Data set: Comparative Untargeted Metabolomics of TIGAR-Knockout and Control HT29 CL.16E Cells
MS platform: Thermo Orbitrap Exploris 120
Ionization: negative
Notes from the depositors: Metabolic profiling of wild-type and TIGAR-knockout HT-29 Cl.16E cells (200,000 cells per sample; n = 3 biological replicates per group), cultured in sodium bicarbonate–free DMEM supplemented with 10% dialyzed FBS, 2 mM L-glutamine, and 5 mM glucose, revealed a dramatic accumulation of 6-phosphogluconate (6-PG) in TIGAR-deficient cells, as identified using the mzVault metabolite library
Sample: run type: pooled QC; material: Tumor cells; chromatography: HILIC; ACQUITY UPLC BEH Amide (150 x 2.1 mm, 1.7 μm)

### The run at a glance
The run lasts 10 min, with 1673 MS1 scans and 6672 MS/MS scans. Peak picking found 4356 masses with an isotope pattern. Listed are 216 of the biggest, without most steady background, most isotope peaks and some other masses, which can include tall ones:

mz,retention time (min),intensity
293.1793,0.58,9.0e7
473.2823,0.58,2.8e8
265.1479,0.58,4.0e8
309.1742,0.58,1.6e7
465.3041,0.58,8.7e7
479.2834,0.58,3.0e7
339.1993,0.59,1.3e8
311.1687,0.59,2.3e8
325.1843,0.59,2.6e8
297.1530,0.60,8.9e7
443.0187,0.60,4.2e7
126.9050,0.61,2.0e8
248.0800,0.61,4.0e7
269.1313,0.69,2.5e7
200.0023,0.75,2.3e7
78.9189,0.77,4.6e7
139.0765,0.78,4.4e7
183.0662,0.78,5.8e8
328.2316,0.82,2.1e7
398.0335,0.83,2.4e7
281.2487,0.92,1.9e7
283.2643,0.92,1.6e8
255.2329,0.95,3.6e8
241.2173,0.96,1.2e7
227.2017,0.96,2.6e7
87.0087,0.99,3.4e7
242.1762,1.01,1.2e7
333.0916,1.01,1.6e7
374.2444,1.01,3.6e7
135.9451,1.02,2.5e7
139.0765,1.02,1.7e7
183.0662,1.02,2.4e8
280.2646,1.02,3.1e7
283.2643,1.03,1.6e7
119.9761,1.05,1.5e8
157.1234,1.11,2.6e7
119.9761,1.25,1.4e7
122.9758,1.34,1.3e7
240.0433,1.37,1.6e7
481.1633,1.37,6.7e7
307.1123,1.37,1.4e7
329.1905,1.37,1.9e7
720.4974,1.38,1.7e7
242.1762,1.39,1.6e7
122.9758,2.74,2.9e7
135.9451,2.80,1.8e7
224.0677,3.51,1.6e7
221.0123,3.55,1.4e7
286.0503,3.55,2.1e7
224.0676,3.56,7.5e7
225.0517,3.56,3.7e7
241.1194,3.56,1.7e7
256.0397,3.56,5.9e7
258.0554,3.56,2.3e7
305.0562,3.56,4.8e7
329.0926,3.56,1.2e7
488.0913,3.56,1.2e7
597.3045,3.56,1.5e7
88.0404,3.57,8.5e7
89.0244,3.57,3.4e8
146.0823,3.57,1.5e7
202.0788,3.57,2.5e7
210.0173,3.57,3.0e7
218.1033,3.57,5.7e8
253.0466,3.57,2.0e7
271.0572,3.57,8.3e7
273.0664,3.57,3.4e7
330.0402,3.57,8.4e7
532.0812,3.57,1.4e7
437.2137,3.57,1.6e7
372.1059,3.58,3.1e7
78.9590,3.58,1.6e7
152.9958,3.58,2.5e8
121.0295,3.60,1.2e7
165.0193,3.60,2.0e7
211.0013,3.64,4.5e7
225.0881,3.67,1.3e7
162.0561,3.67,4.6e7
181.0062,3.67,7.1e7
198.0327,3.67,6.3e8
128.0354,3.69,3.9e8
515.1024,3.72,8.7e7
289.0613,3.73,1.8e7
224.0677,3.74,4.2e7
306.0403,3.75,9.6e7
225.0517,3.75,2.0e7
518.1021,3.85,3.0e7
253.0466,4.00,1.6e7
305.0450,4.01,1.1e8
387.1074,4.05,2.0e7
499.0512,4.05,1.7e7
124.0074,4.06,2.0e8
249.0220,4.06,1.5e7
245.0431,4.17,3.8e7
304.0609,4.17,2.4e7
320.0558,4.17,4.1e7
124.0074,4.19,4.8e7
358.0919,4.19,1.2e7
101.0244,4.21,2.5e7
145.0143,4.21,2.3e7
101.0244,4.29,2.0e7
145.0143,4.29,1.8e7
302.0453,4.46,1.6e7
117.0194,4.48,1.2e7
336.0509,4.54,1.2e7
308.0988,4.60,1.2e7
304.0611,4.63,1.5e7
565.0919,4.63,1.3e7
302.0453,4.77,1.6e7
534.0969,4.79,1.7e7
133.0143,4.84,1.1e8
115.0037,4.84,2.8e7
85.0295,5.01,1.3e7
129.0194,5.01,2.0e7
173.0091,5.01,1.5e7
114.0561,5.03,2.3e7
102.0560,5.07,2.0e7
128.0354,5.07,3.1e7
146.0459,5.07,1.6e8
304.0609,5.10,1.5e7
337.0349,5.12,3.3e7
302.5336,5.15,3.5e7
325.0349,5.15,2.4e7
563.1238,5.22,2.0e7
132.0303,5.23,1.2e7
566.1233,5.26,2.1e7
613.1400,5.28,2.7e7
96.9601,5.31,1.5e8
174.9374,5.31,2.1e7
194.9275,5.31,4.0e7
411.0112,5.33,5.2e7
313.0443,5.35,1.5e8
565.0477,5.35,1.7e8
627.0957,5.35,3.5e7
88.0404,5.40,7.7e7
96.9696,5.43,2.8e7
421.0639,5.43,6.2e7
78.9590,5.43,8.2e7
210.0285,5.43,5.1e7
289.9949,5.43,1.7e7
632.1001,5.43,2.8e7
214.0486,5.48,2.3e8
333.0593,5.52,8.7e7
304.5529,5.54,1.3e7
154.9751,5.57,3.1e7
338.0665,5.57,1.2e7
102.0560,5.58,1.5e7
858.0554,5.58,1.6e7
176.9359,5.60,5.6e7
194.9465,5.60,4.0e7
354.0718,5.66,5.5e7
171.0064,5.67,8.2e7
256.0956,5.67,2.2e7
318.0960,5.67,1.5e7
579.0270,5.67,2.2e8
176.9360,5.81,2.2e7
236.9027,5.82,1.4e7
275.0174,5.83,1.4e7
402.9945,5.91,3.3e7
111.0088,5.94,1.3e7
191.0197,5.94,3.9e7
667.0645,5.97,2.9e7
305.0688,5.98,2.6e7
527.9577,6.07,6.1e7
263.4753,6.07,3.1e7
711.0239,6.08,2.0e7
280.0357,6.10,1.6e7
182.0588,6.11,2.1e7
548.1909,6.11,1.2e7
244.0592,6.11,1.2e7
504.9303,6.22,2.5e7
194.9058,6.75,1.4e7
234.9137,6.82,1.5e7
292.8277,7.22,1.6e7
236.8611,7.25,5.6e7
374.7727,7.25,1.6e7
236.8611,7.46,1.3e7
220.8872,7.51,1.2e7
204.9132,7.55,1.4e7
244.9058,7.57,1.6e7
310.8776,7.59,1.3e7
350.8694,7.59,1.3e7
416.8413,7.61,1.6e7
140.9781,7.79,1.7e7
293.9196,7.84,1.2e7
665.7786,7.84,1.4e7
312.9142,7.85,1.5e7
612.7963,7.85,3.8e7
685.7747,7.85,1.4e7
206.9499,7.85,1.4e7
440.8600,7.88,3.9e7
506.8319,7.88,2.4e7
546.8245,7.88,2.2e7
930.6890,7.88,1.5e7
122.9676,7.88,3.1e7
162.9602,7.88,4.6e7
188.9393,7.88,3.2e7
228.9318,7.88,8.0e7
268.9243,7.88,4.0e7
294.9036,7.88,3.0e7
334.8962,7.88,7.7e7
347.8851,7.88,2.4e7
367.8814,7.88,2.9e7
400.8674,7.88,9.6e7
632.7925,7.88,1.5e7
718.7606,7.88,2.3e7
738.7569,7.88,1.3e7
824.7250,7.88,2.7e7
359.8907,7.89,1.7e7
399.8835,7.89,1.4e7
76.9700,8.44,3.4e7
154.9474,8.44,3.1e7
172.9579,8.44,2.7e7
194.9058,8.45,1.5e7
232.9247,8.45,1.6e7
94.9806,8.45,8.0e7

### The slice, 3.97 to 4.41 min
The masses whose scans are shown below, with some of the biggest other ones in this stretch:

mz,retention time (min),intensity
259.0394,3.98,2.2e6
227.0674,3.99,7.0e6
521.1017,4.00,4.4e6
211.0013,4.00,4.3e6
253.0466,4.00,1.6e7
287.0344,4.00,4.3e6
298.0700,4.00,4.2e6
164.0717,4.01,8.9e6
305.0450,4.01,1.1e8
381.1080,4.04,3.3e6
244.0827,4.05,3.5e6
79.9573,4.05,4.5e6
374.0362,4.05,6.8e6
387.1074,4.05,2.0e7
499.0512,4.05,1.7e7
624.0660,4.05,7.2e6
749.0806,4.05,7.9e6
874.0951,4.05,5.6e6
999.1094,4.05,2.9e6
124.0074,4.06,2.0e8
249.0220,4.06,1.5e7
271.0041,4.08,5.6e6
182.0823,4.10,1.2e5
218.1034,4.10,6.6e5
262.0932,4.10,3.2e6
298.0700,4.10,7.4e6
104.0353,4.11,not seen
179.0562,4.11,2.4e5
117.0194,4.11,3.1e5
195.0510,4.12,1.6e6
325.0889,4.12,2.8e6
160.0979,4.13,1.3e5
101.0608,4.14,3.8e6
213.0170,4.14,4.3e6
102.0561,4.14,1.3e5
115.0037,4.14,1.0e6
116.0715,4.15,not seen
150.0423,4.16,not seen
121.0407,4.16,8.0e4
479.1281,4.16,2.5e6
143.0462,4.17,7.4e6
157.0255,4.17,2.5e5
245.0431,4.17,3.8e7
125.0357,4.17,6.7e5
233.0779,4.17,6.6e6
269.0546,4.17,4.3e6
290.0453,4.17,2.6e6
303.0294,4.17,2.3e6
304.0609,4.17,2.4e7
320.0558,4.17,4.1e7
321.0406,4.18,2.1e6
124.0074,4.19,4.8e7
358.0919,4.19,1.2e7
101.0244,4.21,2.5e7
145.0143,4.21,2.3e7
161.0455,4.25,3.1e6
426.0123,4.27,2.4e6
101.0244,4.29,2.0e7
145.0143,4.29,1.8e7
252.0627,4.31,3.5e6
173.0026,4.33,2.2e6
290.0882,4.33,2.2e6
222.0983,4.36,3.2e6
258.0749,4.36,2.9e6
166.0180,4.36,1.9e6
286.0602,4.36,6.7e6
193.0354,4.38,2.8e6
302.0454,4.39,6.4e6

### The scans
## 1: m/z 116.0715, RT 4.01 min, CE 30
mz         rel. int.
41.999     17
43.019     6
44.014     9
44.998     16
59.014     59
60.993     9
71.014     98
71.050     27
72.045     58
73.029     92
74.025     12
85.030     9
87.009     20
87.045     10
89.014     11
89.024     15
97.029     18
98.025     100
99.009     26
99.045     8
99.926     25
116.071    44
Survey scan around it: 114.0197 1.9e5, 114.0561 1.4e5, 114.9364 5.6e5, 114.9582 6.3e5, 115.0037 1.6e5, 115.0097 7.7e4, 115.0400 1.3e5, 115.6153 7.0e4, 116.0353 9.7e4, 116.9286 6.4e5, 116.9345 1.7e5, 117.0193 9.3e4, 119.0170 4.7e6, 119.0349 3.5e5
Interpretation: C5H10NO2-; most likely C5H11NO2 as [M-H]-. No structure assigned. Estimated probability 0.94.
Peaks: 41.999 = CNO- loss of C4H10O | 43.019 = C2H3O- loss of C3H7NO | 44.014 = CH2NO- loss of C4H8O | 44.998 = CHO2- loss of C4H9N | 59.014 = C2H3O2- loss of C3H7N | 71.014 = C3H3O2- loss of C2H7N | 71.050 = C4H7O- loss of CH3NO | 72.045 = C3H6NO- loss of C2H4O | 73.029 = C3H5O2- loss of C2H5N | 74.025 = C2H4NO2- loss of C3H6 | 85.030 = C4H5O2- loss of CH5N | 87.045 = C4H7O2- loss of CH3N | 99.045 = C5H7O2- loss of NH3 | 116.071 = C5H10NO2- precursor

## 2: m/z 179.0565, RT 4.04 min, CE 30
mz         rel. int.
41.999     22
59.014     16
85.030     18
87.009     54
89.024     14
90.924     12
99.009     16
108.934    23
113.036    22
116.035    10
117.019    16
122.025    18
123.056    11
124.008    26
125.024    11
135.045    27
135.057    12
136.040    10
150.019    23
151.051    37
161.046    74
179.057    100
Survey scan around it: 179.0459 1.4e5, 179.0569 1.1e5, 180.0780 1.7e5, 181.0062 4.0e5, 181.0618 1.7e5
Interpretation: Composition C6H11O6-; not identified further. The spectrum may be mixed.

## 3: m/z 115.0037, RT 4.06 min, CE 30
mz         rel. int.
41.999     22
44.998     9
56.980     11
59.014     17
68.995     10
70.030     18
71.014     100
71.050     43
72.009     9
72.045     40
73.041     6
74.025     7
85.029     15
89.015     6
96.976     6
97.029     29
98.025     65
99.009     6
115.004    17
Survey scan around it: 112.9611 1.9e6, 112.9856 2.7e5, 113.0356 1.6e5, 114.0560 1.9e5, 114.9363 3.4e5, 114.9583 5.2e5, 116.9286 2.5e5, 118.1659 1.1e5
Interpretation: Composition C4H3O4-; not identified further.

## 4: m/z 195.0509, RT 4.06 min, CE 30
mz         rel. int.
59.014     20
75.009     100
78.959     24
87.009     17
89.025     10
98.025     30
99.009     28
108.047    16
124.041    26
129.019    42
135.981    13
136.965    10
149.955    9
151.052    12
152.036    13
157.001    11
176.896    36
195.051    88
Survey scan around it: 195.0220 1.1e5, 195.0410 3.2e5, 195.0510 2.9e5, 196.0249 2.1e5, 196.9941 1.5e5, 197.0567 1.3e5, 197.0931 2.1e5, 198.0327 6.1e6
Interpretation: Tentatively Gluconic acid, O=C(O)C(O)C(O)C(O)C(O)CO or a related isomer (C6H12O7, [M-H]-). Estimated probability 0.68. The spectrum may be mixed.
Possible structures for C6H12O7 [M-H]- (probability): Gluconic acid, O=C(O)C(O)C(O)C(O)C(O)CO: 36% | other: 64%
Peaks: 59.014 = C2H3O2- | 75.009 = C2H3O3- | 87.009 = C3H3O3- | 89.025 = C3H5O3- | 99.009 = C4H3O3- | 129.019 = C5H5O4- | 195.051 = C6H11O7- precursor

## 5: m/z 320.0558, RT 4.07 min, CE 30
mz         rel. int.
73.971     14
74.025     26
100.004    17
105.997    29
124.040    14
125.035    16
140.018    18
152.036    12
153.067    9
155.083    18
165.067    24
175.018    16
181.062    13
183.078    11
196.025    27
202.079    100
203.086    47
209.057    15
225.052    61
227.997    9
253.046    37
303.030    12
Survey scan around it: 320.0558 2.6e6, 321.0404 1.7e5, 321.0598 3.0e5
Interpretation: Composition C10H14N3O7S-; not identified further. Estimated probability 0.94.
Peaks: 73.971 = CNOS- | 74.025 = C2H4NO2- | 100.004 = C3H2NO3- | 105.997 = C2H4NO2S- | 124.040 = C6H6NO2- | 125.035 = C5H5N2O2- | 140.018 = C6H6NOS- | 152.036 = C7H6NO3- | 153.067 = C7H9N2O2- | 155.083 = C7H11N2O2- | 165.067 = C8H9N2O2- | 175.018 = C5H7N2O3S- | 181.062 = C8H9N2O3- | 183.078 = C8H11N2O3- | 196.025 = C8H6NO5- | 209.057 = C9H9N2O4- | 225.052 = C9H9N2O5- loss of CH5NO2S | 227.997 = C8H6NO5S- loss of C2H8N2O2 | 253.046 = C10H9N2O6- | 303.030 = C10H11N2O7S- loss of NH3

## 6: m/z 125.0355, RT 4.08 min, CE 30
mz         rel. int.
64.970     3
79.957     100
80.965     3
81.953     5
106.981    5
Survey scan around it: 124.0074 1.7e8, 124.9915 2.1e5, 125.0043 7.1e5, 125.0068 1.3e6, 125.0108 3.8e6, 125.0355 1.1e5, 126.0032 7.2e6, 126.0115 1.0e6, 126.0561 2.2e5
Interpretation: Elutes with scan 5, which has this ion among its fragments, so it may be a piece formed before the scan. From this scan alone: Composition C5H5N2O2-; not identified further. A better scan would help confirm this. The spectrum may be mixed.

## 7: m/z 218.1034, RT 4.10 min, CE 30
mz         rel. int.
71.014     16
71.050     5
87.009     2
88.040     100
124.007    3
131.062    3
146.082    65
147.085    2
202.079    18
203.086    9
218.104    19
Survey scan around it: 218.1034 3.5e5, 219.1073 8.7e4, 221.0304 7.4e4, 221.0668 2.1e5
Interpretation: C9H17NO5, seen as [M-H]-. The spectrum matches pantothenic acid, CC(C)(CO)C(O)C(=O)NCCC(=O)O (MSI level 2).
Peaks: 71.014 = C3H3O2- | 71.050 = C4H7O- (*C(C)(C)CO) | 88.040 = C3H6NO2- | 146.082 = C6H12NO3- (*NC(=O)C(O)C(C)(C)CO) | 218.104 = C9H16NO5- precursor

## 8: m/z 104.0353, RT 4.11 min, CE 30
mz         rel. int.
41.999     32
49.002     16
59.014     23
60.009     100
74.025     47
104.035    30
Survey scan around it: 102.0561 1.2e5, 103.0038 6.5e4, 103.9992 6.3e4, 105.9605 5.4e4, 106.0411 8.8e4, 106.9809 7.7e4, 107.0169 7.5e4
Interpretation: C3H6NO3-; most likely C3H7NO3 as [M-H]-. No structure assigned. Estimated probability 0.97.
Peaks: 41.999 = CNO- loss of C2H6O2 | 59.014 = C2H3O2- loss of CH3NO | 60.009 = CH2NO2- loss of C2H4O | 74.025 = C2H4NO2- loss of CH2O | 104.035 = C3H6NO3- precursor

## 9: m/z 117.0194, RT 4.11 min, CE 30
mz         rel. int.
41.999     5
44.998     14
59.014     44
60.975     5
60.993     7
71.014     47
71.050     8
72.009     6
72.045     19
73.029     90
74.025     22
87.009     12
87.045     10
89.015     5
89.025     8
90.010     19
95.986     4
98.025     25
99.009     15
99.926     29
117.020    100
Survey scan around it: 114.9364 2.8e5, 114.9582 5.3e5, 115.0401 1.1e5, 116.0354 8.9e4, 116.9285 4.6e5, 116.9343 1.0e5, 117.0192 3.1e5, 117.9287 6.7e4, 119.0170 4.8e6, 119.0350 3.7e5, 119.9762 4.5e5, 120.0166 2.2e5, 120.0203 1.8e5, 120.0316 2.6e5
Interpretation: Composition C4H5O4-; not identified further. Estimated probability 1.00.
Peaks: 44.998 = CHO2- loss of C3H4O2 | 59.014 = C2H3O2- loss of C2H2O2 | 60.993 = CHO3- loss of C3H4O | 71.014 = C3H3O2- loss of CH2O2 | 73.029 = C3H5O2- loss of CO2 | 87.009 = C3H3O3- loss of CH2O | 89.025 = C3H5O3- loss of CO | 99.009 = C4H3O3- loss of H2O | 117.020 = C4H5O4- precursor

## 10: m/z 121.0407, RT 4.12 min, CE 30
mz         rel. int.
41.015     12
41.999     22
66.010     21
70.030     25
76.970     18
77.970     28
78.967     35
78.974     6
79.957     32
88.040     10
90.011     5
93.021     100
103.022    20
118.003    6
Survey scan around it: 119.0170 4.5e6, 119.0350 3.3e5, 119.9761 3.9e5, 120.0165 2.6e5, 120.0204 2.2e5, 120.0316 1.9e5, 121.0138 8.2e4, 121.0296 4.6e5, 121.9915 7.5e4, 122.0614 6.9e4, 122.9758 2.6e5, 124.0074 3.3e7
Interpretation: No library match. Formula: undetermined. The spectrum may be mixed.

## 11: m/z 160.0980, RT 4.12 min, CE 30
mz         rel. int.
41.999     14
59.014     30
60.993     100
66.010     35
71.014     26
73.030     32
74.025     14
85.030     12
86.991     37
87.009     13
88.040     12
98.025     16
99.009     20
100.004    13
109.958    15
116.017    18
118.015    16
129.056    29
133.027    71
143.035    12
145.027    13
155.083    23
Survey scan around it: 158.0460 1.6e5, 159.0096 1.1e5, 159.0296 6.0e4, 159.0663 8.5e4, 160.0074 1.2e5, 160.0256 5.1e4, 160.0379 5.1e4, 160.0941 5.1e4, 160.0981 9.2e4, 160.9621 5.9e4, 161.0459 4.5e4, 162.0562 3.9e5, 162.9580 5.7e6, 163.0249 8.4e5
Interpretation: Composition C7H14NO3-; not identified further. Estimated probability 0.90.
Peaks: 41.999 = CNO- | 59.014 = C2H3O2- | 60.993 = CHO3- loss of C6H13N | 71.014 = C3H3O2- loss of C4H11NO | 73.030 = C3H5O2- loss of C4H9NO | 74.025 = C2H4NO2- loss of C5H10O | 85.030 = C4H5O2- loss of C3H9NO | 87.009 = C3H3O3- loss of C4H11N | 88.040 = C3H6NO2- loss of C4H8O | 98.025 = C4H4NO2- | 129.056 = C6H9O3- loss of CH5N

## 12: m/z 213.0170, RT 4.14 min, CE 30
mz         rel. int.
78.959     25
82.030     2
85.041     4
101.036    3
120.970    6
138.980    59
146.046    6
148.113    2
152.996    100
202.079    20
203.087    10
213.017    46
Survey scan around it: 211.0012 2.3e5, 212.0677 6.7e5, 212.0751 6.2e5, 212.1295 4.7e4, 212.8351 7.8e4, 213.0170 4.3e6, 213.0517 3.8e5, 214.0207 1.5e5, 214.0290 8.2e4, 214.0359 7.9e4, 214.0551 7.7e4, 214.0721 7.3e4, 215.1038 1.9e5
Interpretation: Composition C5H10O7P-; not identified further. Estimated probability 0.99.
Peaks: 78.959 = O3P- | 120.970 = C2H2O4P- loss of C3H8O3 | 138.980 = C2H4O5P- loss of C3H6O2 | 152.996 = C3H6O5P- loss of C2H4O2 | 213.017 = C5H10O7P- precursor

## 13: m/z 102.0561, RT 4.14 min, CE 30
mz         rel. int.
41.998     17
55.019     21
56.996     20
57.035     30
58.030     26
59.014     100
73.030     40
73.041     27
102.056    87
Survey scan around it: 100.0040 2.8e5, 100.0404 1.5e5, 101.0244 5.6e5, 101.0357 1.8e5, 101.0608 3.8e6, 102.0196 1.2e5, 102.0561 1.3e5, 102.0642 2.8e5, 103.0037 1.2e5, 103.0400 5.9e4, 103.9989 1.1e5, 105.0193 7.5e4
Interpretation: C4H8NO2-; most likely C4H9NO2 as [M-H]-. No structure assigned. Estimated probability 0.94.
Possible structures for C4H9NO2 [M-H]- (probability): gamma-Aminobutyric acid, NCCCC(=O)O: 44% | other: 56%
Peaks: 41.998 = CNO- loss of C3H8O | 55.019 = C3H3O- loss of CH5NO | 57.035 = C3H5O- loss of CH3NO | 58.030 = C2H4NO- loss of C2H4O | 59.014 = C2H3O2- loss of C2H5N | 73.030 = C3H5O2- loss of CH3N | 102.056 = C4H8NO2- precursor

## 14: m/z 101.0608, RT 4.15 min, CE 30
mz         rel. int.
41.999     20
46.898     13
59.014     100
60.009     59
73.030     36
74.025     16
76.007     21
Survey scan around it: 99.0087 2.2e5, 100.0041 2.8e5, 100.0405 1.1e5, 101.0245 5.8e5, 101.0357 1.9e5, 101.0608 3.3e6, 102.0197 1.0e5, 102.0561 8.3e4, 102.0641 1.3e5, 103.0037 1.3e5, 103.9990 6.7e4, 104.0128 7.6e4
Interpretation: C5H9O2-; most likely C5H10O2 as [M-H]-. No structure assigned. Estimated probability 0.95.
Possible structures for C5H10O2 [M-H]- (probability): Ethyl propionate, CCOC(=O)CC: 19% | Isopropyl acetate, CC(=O)OC(C)C: 8% | Methyl butyrate, CCCC(=O)OC: 7% | Propyl acetate, CCCOC(C)=O: 6% | 2-methylbutanoate, CCC(C)C(=O)O: 4% | other: 56%
Peaks: 59.014 = C2H3O2- loss of C3H6 | 73.030 = C3H5O2- loss of C2H4

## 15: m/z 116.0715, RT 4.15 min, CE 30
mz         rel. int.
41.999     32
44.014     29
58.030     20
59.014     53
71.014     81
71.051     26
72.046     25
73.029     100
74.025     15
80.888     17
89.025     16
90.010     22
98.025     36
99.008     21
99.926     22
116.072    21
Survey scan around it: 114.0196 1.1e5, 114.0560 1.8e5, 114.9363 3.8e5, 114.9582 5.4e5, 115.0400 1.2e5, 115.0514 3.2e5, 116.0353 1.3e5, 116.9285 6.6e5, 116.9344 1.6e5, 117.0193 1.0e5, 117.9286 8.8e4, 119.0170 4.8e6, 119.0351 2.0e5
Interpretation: C5H10NO2-; most likely C5H11NO2 as [M-H]-. No structure assigned. Estimated probability 0.94.
Peaks: 41.999 = CNO- loss of C4H10O | 44.014 = CH2NO- loss of C4H8O | 58.030 = C2H4NO- loss of C3H6O | 59.014 = C2H3O2- loss of C3H7N | 71.014 = C3H3O2- loss of C2H7N | 71.051 = C4H7O- loss of CH3NO | 72.046 = C3H6NO- loss of C2H4O | 73.029 = C3H5O2- loss of C2H5N | 74.025 = C2H4NO2- loss of C3H6 | 116.072 = C5H10NO2- precursor

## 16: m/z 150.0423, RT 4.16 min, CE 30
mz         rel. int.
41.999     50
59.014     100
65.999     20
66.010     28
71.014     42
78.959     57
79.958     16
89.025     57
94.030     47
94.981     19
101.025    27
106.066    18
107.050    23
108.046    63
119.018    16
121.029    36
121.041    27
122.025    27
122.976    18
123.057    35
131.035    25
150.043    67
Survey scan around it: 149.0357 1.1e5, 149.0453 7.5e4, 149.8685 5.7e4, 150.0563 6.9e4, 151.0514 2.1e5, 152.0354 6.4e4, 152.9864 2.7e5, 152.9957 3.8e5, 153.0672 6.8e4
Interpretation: C5H4N5O-; most likely C5H5N5O as [M-H]-. No structure assigned.

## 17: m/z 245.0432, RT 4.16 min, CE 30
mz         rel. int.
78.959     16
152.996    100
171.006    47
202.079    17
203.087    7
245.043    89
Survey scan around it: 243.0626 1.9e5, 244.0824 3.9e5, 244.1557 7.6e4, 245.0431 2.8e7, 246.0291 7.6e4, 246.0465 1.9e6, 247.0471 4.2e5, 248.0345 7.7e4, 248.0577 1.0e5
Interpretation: Composition C6H14O8P-; not identified further. Estimated probability 1.00.
Peaks: 78.959 = O3P- | 152.996 = C3H6O5P- loss of C3H8O3 | 171.006 = C3H8O6P- loss of C3H6O2 | 245.043 = C6H14O8P- precursor

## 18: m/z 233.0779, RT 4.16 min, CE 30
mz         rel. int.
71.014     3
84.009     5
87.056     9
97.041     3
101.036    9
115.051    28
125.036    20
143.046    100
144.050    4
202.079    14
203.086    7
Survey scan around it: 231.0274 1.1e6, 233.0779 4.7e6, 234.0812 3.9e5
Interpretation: Tentatively O=CNCC(=O)NC1OC(CO)C(O)C1O (C8H14N2O6, [M-H]-). Estimated probability 0.53.
Possible structures for C8H14N2O6 [M-H]- (probability): O=CNCC(=O)NC1OC(CO)C(O)C1O: 53% | NC(=O)CN(C=O)C1OC(CO)C(O)C1O: 3% | O=CNCC(=O)NC1OCC(O)C(O)C1O (in silico): 3% | other: 41%
Peaks: 84.009 = C3H2NO2- | 87.056 = C3H7N2O- | 101.036 = C3H5N2O2- | 115.051 = C4H7N2O2- | 125.036 = C5H5N2O2- | 143.046 = C5H7N2O3- loss of C3H6O3

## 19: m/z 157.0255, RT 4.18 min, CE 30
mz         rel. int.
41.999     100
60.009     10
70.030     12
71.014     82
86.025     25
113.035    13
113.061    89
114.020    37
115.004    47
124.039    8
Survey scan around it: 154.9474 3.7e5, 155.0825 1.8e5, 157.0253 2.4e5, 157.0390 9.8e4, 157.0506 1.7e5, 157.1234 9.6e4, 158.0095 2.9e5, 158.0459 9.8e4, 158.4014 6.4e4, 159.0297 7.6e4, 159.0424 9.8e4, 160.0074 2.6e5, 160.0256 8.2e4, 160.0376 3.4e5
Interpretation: Composition C5H5N2O4-; not identified further. Estimated probability 0.99.
Peaks: 41.999 = CNO- | 60.009 = CH2NO2- loss of C4H3NO2 | 70.030 = C3H4NO- loss of C2HNO3 | 71.014 = C3H3O2- loss of C2H2N2O2 | 86.025 = C3H4NO2- loss of C2HNO2 | 113.035 = C4H5N2O2- loss of CO2 | 114.020 = C4H4NO3- loss of HNCO | 115.004 = C4H3O4- loss of CH2N2

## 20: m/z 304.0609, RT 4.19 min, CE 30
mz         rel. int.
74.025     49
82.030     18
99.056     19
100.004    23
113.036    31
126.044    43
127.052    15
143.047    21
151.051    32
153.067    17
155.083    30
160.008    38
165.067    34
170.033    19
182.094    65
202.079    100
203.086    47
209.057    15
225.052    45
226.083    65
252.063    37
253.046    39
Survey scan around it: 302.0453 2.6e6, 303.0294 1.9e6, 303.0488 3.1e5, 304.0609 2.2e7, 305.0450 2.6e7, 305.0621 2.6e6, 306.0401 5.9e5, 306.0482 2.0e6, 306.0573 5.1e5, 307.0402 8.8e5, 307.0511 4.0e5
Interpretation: C10H14N3O6S-; most likely C10H15N3O6S as [M-H]-. No structure assigned. Estimated probability 0.77.
Peaks: 74.025 = C2H4NO2- | 82.030 = C4H4NO- | 99.056 = C4H7N2O- | 100.004 = C3H2NO3- | 113.036 = C4H5N2O2- | 126.044 = C5H6N2O2-• | 127.052 = C5H7N2O2- | 143.047 = C5H7N2O3- | 151.051 = C7H7N2O2- | 153.067 = C7H9N2O2- | 155.083 = C7H11N2O2- | 160.008 = C5H6NO3S- | 165.067 = C8H9N2O2- | 170.033 = C6H6N2O4-• | 182.094 = C8H12N3O2- | 209.057 = C9H9N2O4- loss of CH5NO2S | 225.052 = C9H9N2O5- loss of CH5NOS | 226.083 = C9H12N3O4- loss of CH2O2S | 252.063 = C10H10N3O5- | 253.046 = C10H9N2O6-

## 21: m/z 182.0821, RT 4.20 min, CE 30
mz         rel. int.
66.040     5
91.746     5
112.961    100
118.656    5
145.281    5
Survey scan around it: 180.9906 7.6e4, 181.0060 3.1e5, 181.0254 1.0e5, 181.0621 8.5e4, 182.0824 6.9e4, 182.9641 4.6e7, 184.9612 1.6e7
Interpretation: Ion formula probably C9H12NO3-. This ion alone may not settle the call. Much of the strong signal is not assigned to this ion.

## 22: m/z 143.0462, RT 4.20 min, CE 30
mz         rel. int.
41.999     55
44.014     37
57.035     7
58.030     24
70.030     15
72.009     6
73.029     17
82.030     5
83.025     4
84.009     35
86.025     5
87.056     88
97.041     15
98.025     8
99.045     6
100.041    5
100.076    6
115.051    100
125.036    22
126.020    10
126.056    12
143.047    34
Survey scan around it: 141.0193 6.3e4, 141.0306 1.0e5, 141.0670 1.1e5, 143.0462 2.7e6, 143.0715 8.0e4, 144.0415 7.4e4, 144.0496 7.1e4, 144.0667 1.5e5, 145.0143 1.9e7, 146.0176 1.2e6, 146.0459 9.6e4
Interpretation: Comes out with scan 18, which has this ion among its fragments, so it may be a piece formed before the scan. From this scan alone: Composition C5H7N2O3-; not identified further. Estimated probability 1.00.
Peaks: 41.999 = CNO- | 44.014 = CH2NO- loss of C4H5NO2 | 57.035 = C3H5O- loss of C2H2N2O2 | 58.030 = C2H4NO- loss of C3H3NO2 | 70.030 = C3H4NO- loss of C2H3NO2 | 72.009 = C2H2NO2- loss of C3H5NO | 73.029 = C3H5O2- loss of C2H2N2O | 82.030 = C4H4NO- loss of CH3NO2 | 83.025 = C3H3N2O- loss of C2H4O2 | 84.009 = C3H2NO2- loss of C2H5NO | 86.025 = C3H4NO2- loss of C2H3NO | 87.056 = C3H7N2O- loss of C2O2 | 97.041 = C4H5N2O- loss of CH2O2 | 98.025 = C4H4NO2- loss of CH3NO | 100.041 = C4H6NO2- loss of HNCO | 115.051 = C4H7N2O2- loss of CO | 125.036 = C5H5N2O2- loss of H2O | 126.020 = C5H4NO3- loss of NH3 | 143.047 = C5H7N2O3- precursor

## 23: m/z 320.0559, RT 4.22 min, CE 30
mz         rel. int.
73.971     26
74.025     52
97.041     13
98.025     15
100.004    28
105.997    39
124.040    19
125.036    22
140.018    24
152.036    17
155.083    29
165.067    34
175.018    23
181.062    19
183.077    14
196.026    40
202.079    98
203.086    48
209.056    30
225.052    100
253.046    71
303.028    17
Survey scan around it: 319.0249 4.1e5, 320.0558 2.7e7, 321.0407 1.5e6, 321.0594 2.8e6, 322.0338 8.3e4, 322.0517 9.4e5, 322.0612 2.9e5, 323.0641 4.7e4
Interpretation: Composition C10H14N3O7S-; not identified further. Estimated probability 0.94. Class: Carboxylic acids and derivatives.
Peaks: 73.971 = CNOS- | 74.025 = C2H4NO2- | 97.041 = C4H5N2O- | 98.025 = C4H4NO2- | 100.004 = C3H2NO3- | 105.997 = C2H4NO2S- | 124.040 = C6H6NO2- | 125.036 = C5H5N2O2- | 140.018 = C6H6NOS- | 152.036 = C7H6NO3- | 155.083 = C7H11N2O2- | 165.067 = C8H9N2O2- | 175.018 = C5H7N2O3S- | 181.062 = C8H9N2O3- | 183.077 = C8H11N2O3- | 196.026 = C8H6NO5- | 209.056 = C9H9N2O4- | 225.052 = C9H9N2O5- loss of CH5NO2S | 253.046 = C10H9N2O6-

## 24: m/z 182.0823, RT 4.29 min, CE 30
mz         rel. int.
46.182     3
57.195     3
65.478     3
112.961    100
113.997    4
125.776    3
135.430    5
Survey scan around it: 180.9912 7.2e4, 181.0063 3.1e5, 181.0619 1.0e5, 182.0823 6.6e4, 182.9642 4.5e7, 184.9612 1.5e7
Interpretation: Ion formula probably C9H12NO3-. This ion alone may not settle the call. Much of the strong signal is not assigned to this ion.

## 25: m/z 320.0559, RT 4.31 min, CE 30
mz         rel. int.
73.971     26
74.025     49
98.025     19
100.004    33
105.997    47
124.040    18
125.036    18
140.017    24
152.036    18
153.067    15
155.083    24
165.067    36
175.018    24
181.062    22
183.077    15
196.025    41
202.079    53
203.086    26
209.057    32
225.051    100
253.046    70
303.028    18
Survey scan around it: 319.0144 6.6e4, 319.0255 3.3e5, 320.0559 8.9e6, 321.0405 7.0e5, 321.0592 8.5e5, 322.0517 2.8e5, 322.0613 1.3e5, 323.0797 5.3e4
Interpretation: Composition C10H14N3O7S-; not identified further. Estimated probability 0.94. Class: Carboxylic acids and derivatives.
Peaks: 73.971 = CNOS- | 74.025 = C2H4NO2- | 98.025 = C4H4NO2- | 100.004 = C3H2NO3- | 105.997 = C2H4NO2S- | 124.040 = C6H6NO2- | 125.036 = C5H5N2O2- | 140.017 = C6H6NOS- | 152.036 = C7H6NO3- | 153.067 = C7H9N2O2- | 155.083 = C7H11N2O2- | 165.067 = C8H9N2O2- | 175.018 = C5H7N2O3S- | 181.062 = C8H9N2O3- | 183.077 = C8H11N2O3- | 196.025 = C8H6NO5- | 209.057 = C9H9N2O4- | 225.051 = C9H9N2O5- loss of CH5NO2S | 253.046 = C10H9N2O6-

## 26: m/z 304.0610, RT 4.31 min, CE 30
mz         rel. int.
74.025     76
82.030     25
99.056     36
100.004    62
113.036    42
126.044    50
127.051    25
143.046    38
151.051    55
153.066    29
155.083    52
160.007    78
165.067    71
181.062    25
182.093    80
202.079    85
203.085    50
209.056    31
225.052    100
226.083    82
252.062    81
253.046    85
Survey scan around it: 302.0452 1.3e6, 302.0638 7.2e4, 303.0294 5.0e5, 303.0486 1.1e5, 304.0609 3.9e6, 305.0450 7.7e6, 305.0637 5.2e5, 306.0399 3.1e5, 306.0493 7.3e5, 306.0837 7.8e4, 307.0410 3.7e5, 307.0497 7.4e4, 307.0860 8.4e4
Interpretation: C10H14N3O6S-; most likely C10H15N3O6S as [M-H]-. No structure assigned. A better scan would help confirm this. Estimated probability 0.72.
Peaks: 74.025 = C2H4NO2- | 82.030 = C4H4NO- | 99.056 = C4H7N2O- | 100.004 = C3H2NO3- | 113.036 = C4H5N2O2- | 126.044 = C5H6N2O2-• | 127.051 = C5H7N2O2- | 143.046 = C5H7N2O3- | 151.051 = C7H7N2O2- | 153.066 = C7H9N2O2- | 155.083 = C7H11N2O2- | 160.007 = C5H6NO3S- | 165.067 = C8H9N2O2- | 181.062 = C8H9N2O3- | 182.093 = C8H12N3O2- | 209.056 = C9H9N2O4- loss of CH5NO2S | 225.052 = C9H9N2O5- loss of CH5NOS | 226.083 = C9H12N3O4- loss of CH2O2S | 252.062 = C10H10N3O5-

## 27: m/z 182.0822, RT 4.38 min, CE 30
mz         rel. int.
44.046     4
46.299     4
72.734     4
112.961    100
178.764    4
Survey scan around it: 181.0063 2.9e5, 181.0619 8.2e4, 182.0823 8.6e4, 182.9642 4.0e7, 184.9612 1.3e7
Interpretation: Composition C9H12NO3-; not identified further. This ion alone may not settle the call. Much of the strong signal is not assigned to this ion.

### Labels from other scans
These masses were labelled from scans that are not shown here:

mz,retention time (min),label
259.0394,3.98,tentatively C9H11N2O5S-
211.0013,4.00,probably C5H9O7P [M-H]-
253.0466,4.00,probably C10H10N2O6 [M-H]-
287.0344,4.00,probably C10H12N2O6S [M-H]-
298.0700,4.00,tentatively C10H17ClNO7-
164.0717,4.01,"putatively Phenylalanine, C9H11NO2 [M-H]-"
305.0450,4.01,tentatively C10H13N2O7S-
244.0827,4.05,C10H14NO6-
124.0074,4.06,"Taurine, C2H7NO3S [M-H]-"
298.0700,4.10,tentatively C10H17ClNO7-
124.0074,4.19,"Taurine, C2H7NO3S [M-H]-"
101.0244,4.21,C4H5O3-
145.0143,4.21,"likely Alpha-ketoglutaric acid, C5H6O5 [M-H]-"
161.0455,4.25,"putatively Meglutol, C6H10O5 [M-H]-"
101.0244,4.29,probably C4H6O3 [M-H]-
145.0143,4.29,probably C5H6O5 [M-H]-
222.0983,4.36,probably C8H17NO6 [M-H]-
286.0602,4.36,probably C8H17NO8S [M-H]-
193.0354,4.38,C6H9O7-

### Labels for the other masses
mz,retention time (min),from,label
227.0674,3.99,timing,probably [M+NO3]- of the molecule that gives 164.0717 (putatively Phenylalanine)
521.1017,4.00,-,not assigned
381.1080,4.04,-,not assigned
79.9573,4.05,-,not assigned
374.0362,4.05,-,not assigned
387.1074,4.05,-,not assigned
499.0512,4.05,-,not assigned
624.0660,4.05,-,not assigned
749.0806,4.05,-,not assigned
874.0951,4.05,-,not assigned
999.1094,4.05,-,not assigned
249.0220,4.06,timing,probably [2M-H]- of the molecule that gives 124.0074 (Taurine)
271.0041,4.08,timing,probably [2M+Na-2H]- of the molecule that gives 124.0074 (Taurine)
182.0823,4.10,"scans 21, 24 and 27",tentatively C9H12NO3- (the spectrum may be mixed)
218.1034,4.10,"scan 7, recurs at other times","putatively pantothenic acid, C9H17NO5 [M-H]- (perhaps background, or a peak's tail)"
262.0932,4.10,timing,probably [M-H]- of the molecule that gives 298.0700 (tentatively C10H17NO7)
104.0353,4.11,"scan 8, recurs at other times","probably C3H7NO3 [M-H]- (not in the survey scan, so doubtful) (perhaps background, or a peak's tail)"
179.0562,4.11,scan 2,probably C6H11O6- (the spectrum may be mixed)
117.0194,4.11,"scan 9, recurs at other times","C4H5O4- (perhaps background, or a peak's tail)"
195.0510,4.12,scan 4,"tentatively Gluconic acid or an isomer, C6H12O7 [M-H]- (the spectrum may be mixed)"
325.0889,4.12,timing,probably [M+NO3]- of the molecule that gives 298.0700 (tentatively C10H17NO7)
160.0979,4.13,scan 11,C7H14NO3-
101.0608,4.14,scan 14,probably C5H10O2 [M-H]-
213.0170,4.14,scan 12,C5H10O7P-
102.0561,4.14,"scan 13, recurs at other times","probably C4H9NO2 [M-H]- (perhaps background, or a peak's tail)"
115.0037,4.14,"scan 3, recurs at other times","probably C4H3O4- (perhaps background, or a peak's tail)"
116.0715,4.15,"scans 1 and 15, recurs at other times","probably C5H11NO2 [M-H]- (not in the survey scan, so doubtful) (perhaps background, or a peak's tail)"
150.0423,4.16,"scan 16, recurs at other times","probably C5H5N5O [M-H]- (not in the survey scan, so doubtful) (perhaps background, or a peak's tail)"
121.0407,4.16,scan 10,not assigned
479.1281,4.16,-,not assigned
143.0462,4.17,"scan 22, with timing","C5H7N2O3-, probably an in-source fragment of the molecule that gives 233.0779 (tentatively O=CNCC(=O)NC1OC(CO)C(O)C1O)"
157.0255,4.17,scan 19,C5H5N2O4-
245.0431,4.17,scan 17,C6H14O8P-
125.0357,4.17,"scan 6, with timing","C5H5N2O2-, probably an in-source fragment of the molecule that gives 233.0779 (tentatively O=CNCC(=O)NC1OC(CO)C(O)C1O)"
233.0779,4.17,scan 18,"tentatively O=CNCC(=O)NC1OC(CO)C(O)C1O, C8H14N2O6 [M-H]-"
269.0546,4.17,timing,probably [M+Cl]- of the molecule that gives 233.0779 (tentatively O=CNCC(=O)NC1OC(CO)C(O)C1O)
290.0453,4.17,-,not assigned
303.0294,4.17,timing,probably an in-source fragment of the molecule that gives 320.0558 (C10H14N3O7S-)
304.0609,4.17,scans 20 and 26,probably C10H15N3O6S [M-H]-
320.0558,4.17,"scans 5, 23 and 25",C10H14N3O7S-
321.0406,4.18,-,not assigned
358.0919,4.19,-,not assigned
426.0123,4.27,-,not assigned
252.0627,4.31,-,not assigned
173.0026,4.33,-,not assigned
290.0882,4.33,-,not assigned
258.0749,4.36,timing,probably [M+Cl]- of the molecule that gives 222.0983 (C8H17NO6)
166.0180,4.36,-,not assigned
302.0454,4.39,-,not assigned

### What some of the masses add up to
- At 4.01 min, 2 masses probably come from one molecule, putatively Phenylalanine (C9H11NO2): 164.0717 [M-H]- and 227.0674 [M+NO3]-.
- At 4.06 min, 3 masses probably come from one molecule, Taurine (C2H7NO3S): 124.0074 [M-H]-, 249.0220 [2M-H]- and 271.0041 [2M+Na-2H]-.
- At 4.10 min, 3 masses probably come from one molecule, C10H17NO7: 298.0700 [M+Cl]-, 262.0932 [M-H]- and 325.0889 [M+NO3]-.
- At 4.17 min, 4 masses probably come from one molecule, tentatively O=CNCC(=O)NC1OC(CO)C(O)C1O (C8H14N2O6): 233.0779 [M-H]-, 269.0546 [M+Cl]-, 125.0357 fragment and 143.0462 fragment.
- At 4.36 min, 2 masses probably come from one molecule, C8H17NO6: 222.0983 [M-H]- and 258.0749 [M+Cl]-.